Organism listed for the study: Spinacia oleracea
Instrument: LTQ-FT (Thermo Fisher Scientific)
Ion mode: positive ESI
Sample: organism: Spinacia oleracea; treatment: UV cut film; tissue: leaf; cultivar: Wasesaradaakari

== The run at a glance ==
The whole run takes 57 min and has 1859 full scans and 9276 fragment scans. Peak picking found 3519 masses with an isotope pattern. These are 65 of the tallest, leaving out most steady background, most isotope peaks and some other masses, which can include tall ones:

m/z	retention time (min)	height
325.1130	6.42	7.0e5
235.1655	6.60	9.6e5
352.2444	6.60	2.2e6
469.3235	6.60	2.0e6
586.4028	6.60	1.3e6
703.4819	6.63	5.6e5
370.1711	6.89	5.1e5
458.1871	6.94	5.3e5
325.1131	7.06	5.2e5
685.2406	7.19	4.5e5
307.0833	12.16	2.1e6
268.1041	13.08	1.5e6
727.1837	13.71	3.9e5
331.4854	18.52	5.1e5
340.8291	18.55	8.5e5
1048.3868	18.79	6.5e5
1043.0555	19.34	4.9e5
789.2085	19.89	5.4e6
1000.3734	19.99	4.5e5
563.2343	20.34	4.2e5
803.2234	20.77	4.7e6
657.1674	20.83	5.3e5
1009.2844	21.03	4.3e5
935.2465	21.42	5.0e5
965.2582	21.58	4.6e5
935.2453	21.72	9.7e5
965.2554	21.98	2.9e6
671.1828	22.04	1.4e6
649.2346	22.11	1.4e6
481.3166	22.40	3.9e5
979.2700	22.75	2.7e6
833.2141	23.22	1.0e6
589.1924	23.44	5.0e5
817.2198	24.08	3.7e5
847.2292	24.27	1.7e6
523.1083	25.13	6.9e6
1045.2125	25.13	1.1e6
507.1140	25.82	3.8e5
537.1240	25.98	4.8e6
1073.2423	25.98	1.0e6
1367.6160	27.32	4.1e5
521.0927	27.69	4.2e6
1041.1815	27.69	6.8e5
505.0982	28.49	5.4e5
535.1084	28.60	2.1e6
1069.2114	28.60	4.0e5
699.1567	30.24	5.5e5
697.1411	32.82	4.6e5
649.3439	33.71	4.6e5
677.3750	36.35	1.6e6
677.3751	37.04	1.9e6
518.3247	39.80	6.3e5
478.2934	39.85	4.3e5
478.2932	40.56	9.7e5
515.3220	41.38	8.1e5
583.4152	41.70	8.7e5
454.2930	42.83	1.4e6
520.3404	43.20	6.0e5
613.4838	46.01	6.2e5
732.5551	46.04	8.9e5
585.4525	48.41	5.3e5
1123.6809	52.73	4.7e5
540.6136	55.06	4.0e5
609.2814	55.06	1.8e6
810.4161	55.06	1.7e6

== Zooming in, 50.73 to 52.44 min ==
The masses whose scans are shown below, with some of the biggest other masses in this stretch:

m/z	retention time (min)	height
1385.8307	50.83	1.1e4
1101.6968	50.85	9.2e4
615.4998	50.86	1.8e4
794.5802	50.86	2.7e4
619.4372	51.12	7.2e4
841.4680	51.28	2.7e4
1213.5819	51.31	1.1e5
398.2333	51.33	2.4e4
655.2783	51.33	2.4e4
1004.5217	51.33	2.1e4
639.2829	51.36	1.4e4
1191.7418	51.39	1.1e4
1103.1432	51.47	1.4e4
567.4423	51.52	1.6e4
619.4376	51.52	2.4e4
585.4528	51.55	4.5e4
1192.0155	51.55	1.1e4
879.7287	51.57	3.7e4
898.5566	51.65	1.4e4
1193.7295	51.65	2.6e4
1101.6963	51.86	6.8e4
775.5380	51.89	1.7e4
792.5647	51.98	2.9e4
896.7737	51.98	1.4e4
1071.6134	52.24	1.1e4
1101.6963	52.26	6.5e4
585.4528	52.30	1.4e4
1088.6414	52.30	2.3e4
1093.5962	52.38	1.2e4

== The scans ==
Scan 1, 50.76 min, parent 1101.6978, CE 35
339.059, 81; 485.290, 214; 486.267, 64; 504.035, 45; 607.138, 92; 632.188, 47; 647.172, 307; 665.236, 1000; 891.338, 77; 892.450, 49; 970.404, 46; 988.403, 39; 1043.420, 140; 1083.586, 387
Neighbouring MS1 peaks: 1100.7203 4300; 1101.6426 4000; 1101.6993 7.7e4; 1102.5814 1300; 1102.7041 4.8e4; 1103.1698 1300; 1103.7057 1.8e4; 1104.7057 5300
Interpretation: Tentatively Aureobasidin A, CCC(C)C1NC(=O)C2CCCN2C(=O)C(Cc2ccccc2)N(C)C(=O)C(Cc2ccccc2)NC(=O)C(C(C)C)N(C)C(=O)C(C(C)CC)OC(=O)C(C(C)(C)O)N(C)C(=O)C(CC(C)C)NC(=O)C(C(C)C)N(C)C1=O or a related isomer (C60H92N8O11, [M+H]+). A better scan would help confirm this. Confidence 0.52.
Assigned peaks:
  607.138 = C27H23N6O11+
  632.188 = C32H30N3O11+
  665.236 = C30H33N8O10+

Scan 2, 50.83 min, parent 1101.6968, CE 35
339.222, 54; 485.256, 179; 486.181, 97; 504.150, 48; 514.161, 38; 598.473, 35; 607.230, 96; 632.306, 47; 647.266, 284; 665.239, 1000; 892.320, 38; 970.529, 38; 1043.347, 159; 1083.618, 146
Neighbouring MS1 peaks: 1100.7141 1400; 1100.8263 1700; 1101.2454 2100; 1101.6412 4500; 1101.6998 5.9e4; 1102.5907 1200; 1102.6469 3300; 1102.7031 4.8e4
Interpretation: Tentatively Aureobasidin A, CCC(C)C1NC(=O)C2CCCN2C(=O)C(Cc2ccccc2)N(C)C(=O)C(Cc2ccccc2)NC(=O)C(C(C)C)N(C)C(=O)C(C(C)CC)OC(=O)C(C(C)(C)O)N(C)C(=O)C(CC(C)C)NC(=O)C(C(C)C)N(C)C1=O or a related isomer (C60H92N8O11, [M+H]+). A better scan would help confirm this. Confidence 0.52.
Assigned peaks:
  339.222 = C13H31N4O6+

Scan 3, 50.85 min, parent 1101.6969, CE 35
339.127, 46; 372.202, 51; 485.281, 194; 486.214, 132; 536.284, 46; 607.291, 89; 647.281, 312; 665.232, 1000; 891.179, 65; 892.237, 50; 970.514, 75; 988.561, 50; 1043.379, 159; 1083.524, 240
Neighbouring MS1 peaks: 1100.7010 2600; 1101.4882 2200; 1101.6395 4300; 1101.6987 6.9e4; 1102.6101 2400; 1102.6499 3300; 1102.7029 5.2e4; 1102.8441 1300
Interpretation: Tentatively Aureobasidin A, CCC(C)C1NC(=O)C2CCCN2C(=O)C(Cc2ccccc2)N(C)C(=O)C(Cc2ccccc2)NC(=O)C(C(C)C)N(C)C(=O)C(C(C)CC)OC(=O)C(C(C)(C)O)N(C)C(=O)C(CC(C)C)NC(=O)C(C(C)C)N(C)C1=O or a related isomer (C60H92N8O11, [M+H]+). Confidence 0.56.
Assigned peaks:
  665.232 = C30H33N8O10+

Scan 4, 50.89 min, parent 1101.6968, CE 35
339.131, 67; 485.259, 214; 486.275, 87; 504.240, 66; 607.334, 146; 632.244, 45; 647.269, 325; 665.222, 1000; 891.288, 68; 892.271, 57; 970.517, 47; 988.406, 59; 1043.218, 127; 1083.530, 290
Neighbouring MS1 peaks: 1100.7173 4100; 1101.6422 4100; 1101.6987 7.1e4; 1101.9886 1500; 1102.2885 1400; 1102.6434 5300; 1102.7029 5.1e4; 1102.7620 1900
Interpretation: Tentatively Aureobasidin A, CCC(C)C1NC(=O)C2CCCN2C(=O)C(Cc2ccccc2)N(C)C(=O)C(Cc2ccccc2)NC(=O)C(C(C)C)N(C)C(=O)C(C(C)CC)OC(=O)C(C(C)(C)O)N(C)C(=O)C(CC(C)C)NC(=O)C(C(C)C)N(C)C1=O or a related isomer (C60H92N8O11, [M+H]+). A better scan would help confirm this. Confidence 0.52.
Assigned peaks:
  665.222 = C31H33N6O11+

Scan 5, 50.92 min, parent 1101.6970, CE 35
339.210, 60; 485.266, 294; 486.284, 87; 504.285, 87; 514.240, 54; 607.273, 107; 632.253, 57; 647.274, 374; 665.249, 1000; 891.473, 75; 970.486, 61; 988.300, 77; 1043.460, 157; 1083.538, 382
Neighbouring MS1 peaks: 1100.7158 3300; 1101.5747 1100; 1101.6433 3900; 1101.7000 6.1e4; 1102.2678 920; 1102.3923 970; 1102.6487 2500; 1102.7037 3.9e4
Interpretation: Tentatively Aureobasidin A, CCC(C)C1NC(=O)C2CCCN2C(=O)C(Cc2ccccc2)N(C)C(=O)C(Cc2ccccc2)NC(=O)C(C(C)C)N(C)C(=O)C(C(C)CC)OC(=O)C(C(C)(C)O)N(C)C(=O)C(CC(C)C)NC(=O)C(C(C)C)N(C)C1=O or a related isomer (C60H92N8O11, [M+H]+). A better scan would help confirm this. Confidence 0.52.
Assigned peaks:
  665.249 = C33H37N4O11+

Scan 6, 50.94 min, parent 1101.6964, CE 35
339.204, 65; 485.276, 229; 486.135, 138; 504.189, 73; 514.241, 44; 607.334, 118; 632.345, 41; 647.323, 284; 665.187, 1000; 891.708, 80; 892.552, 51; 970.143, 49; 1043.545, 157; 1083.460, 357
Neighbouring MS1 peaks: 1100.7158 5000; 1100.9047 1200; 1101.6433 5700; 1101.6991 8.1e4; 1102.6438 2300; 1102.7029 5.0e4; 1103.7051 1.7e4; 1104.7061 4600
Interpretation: Best ion formula, uncertain: C60H93N8O11+. A better scan would help confirm this. Some main peaks are unassigned, so the spectrum may be mixed.

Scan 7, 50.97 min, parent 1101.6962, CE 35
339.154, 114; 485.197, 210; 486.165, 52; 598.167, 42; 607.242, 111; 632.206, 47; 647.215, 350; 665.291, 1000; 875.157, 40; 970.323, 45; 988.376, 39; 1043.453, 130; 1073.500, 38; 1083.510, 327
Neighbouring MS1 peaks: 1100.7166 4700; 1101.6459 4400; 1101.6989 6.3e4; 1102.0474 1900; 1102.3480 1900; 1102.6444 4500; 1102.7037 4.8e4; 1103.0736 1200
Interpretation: Tentatively Aureobasidin A, CCC(C)C1NC(=O)C2CCCN2C(=O)C(Cc2ccccc2)N(C)C(=O)C(Cc2ccccc2)NC(=O)C(C(C)C)N(C)C(=O)C(C(C)CC)OC(=O)C(C(C)(C)O)N(C)C(=O)C(CC(C)C)NC(=O)C(C(C)C)N(C)C1=O or a related isomer (C60H92N8O11, [M+H]+). A better scan would help confirm this. Confidence 0.52.
Assigned peaks:
  632.206 = C30H30N7O9+

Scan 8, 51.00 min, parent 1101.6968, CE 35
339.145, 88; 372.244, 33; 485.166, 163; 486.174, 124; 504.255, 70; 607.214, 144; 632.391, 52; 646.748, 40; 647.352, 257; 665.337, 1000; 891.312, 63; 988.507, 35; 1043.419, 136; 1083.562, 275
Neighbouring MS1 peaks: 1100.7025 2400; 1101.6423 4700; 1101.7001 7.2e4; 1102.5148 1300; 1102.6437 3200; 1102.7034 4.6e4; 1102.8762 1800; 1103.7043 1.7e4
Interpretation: Tentatively Aureobasidin A, CCC(C)C1NC(=O)C2CCCN2C(=O)C(Cc2ccccc2)N(C)C(=O)C(Cc2ccccc2)NC(=O)C(C(C)C)N(C)C(=O)C(C(C)CC)OC(=O)C(C(C)(C)O)N(C)C(=O)C(CC(C)C)NC(=O)C(C(C)C)N(C)C1=O or a related isomer (C60H92N8O11, [M+H]+). A better scan would help confirm this. Confidence 0.52.

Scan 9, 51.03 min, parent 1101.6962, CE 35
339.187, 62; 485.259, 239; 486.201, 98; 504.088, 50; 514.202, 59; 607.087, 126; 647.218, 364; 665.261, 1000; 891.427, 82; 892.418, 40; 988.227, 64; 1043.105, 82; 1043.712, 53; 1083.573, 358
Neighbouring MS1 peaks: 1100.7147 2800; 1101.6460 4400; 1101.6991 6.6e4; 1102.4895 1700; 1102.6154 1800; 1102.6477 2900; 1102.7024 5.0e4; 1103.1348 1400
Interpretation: Tentatively Aureobasidin A, CCC(C)C1NC(=O)C2CCCN2C(=O)C(Cc2ccccc2)N(C)C(=O)C(Cc2ccccc2)NC(=O)C(C(C)C)N(C)C(=O)C(C(C)CC)OC(=O)C(C(C)(C)O)N(C)C(=O)C(CC(C)C)NC(=O)C(C(C)C)N(C)C1=O or a related isomer (C60H92N8O11, [M+H]+). A better scan would help confirm this. Confidence 0.52.
Assigned peaks:
  665.261 = C32H37N6O10+

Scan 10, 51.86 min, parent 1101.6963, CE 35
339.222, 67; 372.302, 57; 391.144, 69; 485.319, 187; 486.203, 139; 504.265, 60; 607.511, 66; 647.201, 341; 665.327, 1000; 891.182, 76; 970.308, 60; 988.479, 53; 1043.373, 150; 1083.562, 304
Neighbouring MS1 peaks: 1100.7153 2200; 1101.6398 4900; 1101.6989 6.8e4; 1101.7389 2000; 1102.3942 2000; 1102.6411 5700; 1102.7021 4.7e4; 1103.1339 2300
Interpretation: Tentatively Aureobasidin A, CCC(C)C1NC(=O)C2CCCN2C(=O)C(Cc2ccccc2)N(C)C(=O)C(Cc2ccccc2)NC(=O)C(C(C)C)N(C)C(=O)C(C(C)CC)OC(=O)C(C(C)(C)O)N(C)C(=O)C(CC(C)C)NC(=O)C(C(C)C)N(C)C1=O or a related isomer (C60H92N8O11, [M+H]+). Confidence 0.56.
Assigned peaks:
  339.222 = C13H31N4O6+
  372.302 = C23H38N3O+
  647.201 = C32H31N4O11+

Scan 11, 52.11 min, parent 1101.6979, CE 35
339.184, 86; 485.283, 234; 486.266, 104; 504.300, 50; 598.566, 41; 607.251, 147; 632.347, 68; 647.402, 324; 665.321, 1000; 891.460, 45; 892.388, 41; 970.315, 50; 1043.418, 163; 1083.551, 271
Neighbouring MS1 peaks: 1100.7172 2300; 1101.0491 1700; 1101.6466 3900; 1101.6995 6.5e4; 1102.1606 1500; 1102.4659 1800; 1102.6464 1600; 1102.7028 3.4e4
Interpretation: Tentatively Aureobasidin A, CCC(C)C1NC(=O)C2CCCN2C(=O)C(Cc2ccccc2)N(C)C(=O)C(Cc2ccccc2)NC(=O)C(C(C)C)N(C)C(=O)C(C(C)CC)OC(=O)C(C(C)(C)O)N(C)C(=O)C(CC(C)C)NC(=O)C(C(C)C)N(C)C1=O or a related isomer (C60H92N8O11, [M+H]+). Confidence 0.52.
Assigned peaks:
  891.460 = C45H63N8O11+
Possible structures for C60H92N8O11 [M+H]+ (probability):
  0.32 Aureobasidin A, CCC(C)C1NC(=O)C2CCCN2C(=O)C(Cc2ccccc2)N(C)C(=O)C(Cc2ccccc2)NC(=O)C(C(C)C)N(C)C(=O)C(C(C)CC)OC(=O)C(C(C)(C)O)N(C)C(=O)C(CC(C)C)NC(=O)C(C(C)C)N(C)C1=O
  0.68 other

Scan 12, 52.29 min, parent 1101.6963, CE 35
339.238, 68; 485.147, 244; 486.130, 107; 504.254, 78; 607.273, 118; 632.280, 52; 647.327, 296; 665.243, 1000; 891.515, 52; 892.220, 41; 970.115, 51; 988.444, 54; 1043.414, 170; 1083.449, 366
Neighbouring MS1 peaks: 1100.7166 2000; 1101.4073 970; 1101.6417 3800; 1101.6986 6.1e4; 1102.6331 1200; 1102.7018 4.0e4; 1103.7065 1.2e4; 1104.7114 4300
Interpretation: Tentatively Aureobasidin A, CCC(C)C1NC(=O)C2CCCN2C(=O)C(Cc2ccccc2)N(C)C(=O)C(Cc2ccccc2)NC(=O)C(C(C)C)N(C)C(=O)C(C(C)CC)OC(=O)C(C(C)(C)O)N(C)C(=O)C(CC(C)C)NC(=O)C(C(C)C)N(C)C1=O or a related isomer (C60H92N8O11, [M+H]+). Confidence 0.52. Class: Peptidomimetics. A better scan would help confirm this.
Assigned peaks:
  665.243 = C33H37N4O11+

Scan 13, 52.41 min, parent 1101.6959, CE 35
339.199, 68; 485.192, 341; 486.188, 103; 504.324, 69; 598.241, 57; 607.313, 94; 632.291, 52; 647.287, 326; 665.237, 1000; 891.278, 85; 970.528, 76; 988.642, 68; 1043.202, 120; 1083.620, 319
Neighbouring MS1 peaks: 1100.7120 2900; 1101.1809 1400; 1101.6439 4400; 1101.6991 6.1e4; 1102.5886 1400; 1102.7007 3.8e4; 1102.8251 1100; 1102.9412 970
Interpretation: Tentatively Aureobasidin A, CCC(C)C1NC(=O)C2CCCN2C(=O)C(Cc2ccccc2)N(C)C(=O)C(Cc2ccccc2)NC(=O)C(C(C)C)N(C)C(=O)C(C(C)CC)OC(=O)C(C(C)(C)O)N(C)C(=O)C(CC(C)C)NC(=O)C(C(C)C)N(C)C1=O or a related isomer (C60H92N8O11, [M+H]+). Confidence 0.52. Class: Peptidomimetics. A better scan would help confirm this.
Assigned peaks:
  665.237 = C30H33N8O10+

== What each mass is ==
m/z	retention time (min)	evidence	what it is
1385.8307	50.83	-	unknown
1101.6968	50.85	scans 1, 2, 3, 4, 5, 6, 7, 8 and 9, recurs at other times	tentatively Aureobasidin A or an isomer, C60H92N8O11 [M+H]+ (perhaps background, or a peak's tail)
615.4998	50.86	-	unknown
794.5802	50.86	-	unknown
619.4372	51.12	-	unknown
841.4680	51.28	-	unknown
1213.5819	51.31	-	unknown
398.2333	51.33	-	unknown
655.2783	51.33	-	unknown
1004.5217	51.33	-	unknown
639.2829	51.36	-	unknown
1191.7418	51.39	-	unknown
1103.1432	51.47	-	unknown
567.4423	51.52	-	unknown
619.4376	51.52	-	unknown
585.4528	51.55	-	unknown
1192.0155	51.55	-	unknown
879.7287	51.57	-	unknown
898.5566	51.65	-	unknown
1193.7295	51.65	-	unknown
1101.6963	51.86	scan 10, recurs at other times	tentatively Aureobasidin A or an isomer, C60H92N8O11 [M+H]+ (perhaps background, or a peak's tail)
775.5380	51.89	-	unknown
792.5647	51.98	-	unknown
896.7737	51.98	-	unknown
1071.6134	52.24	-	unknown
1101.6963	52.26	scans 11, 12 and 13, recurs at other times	tentatively Aureobasidin A or an isomer, C60H92N8O11 [M+H]+ (perhaps background, or a peak's tail)
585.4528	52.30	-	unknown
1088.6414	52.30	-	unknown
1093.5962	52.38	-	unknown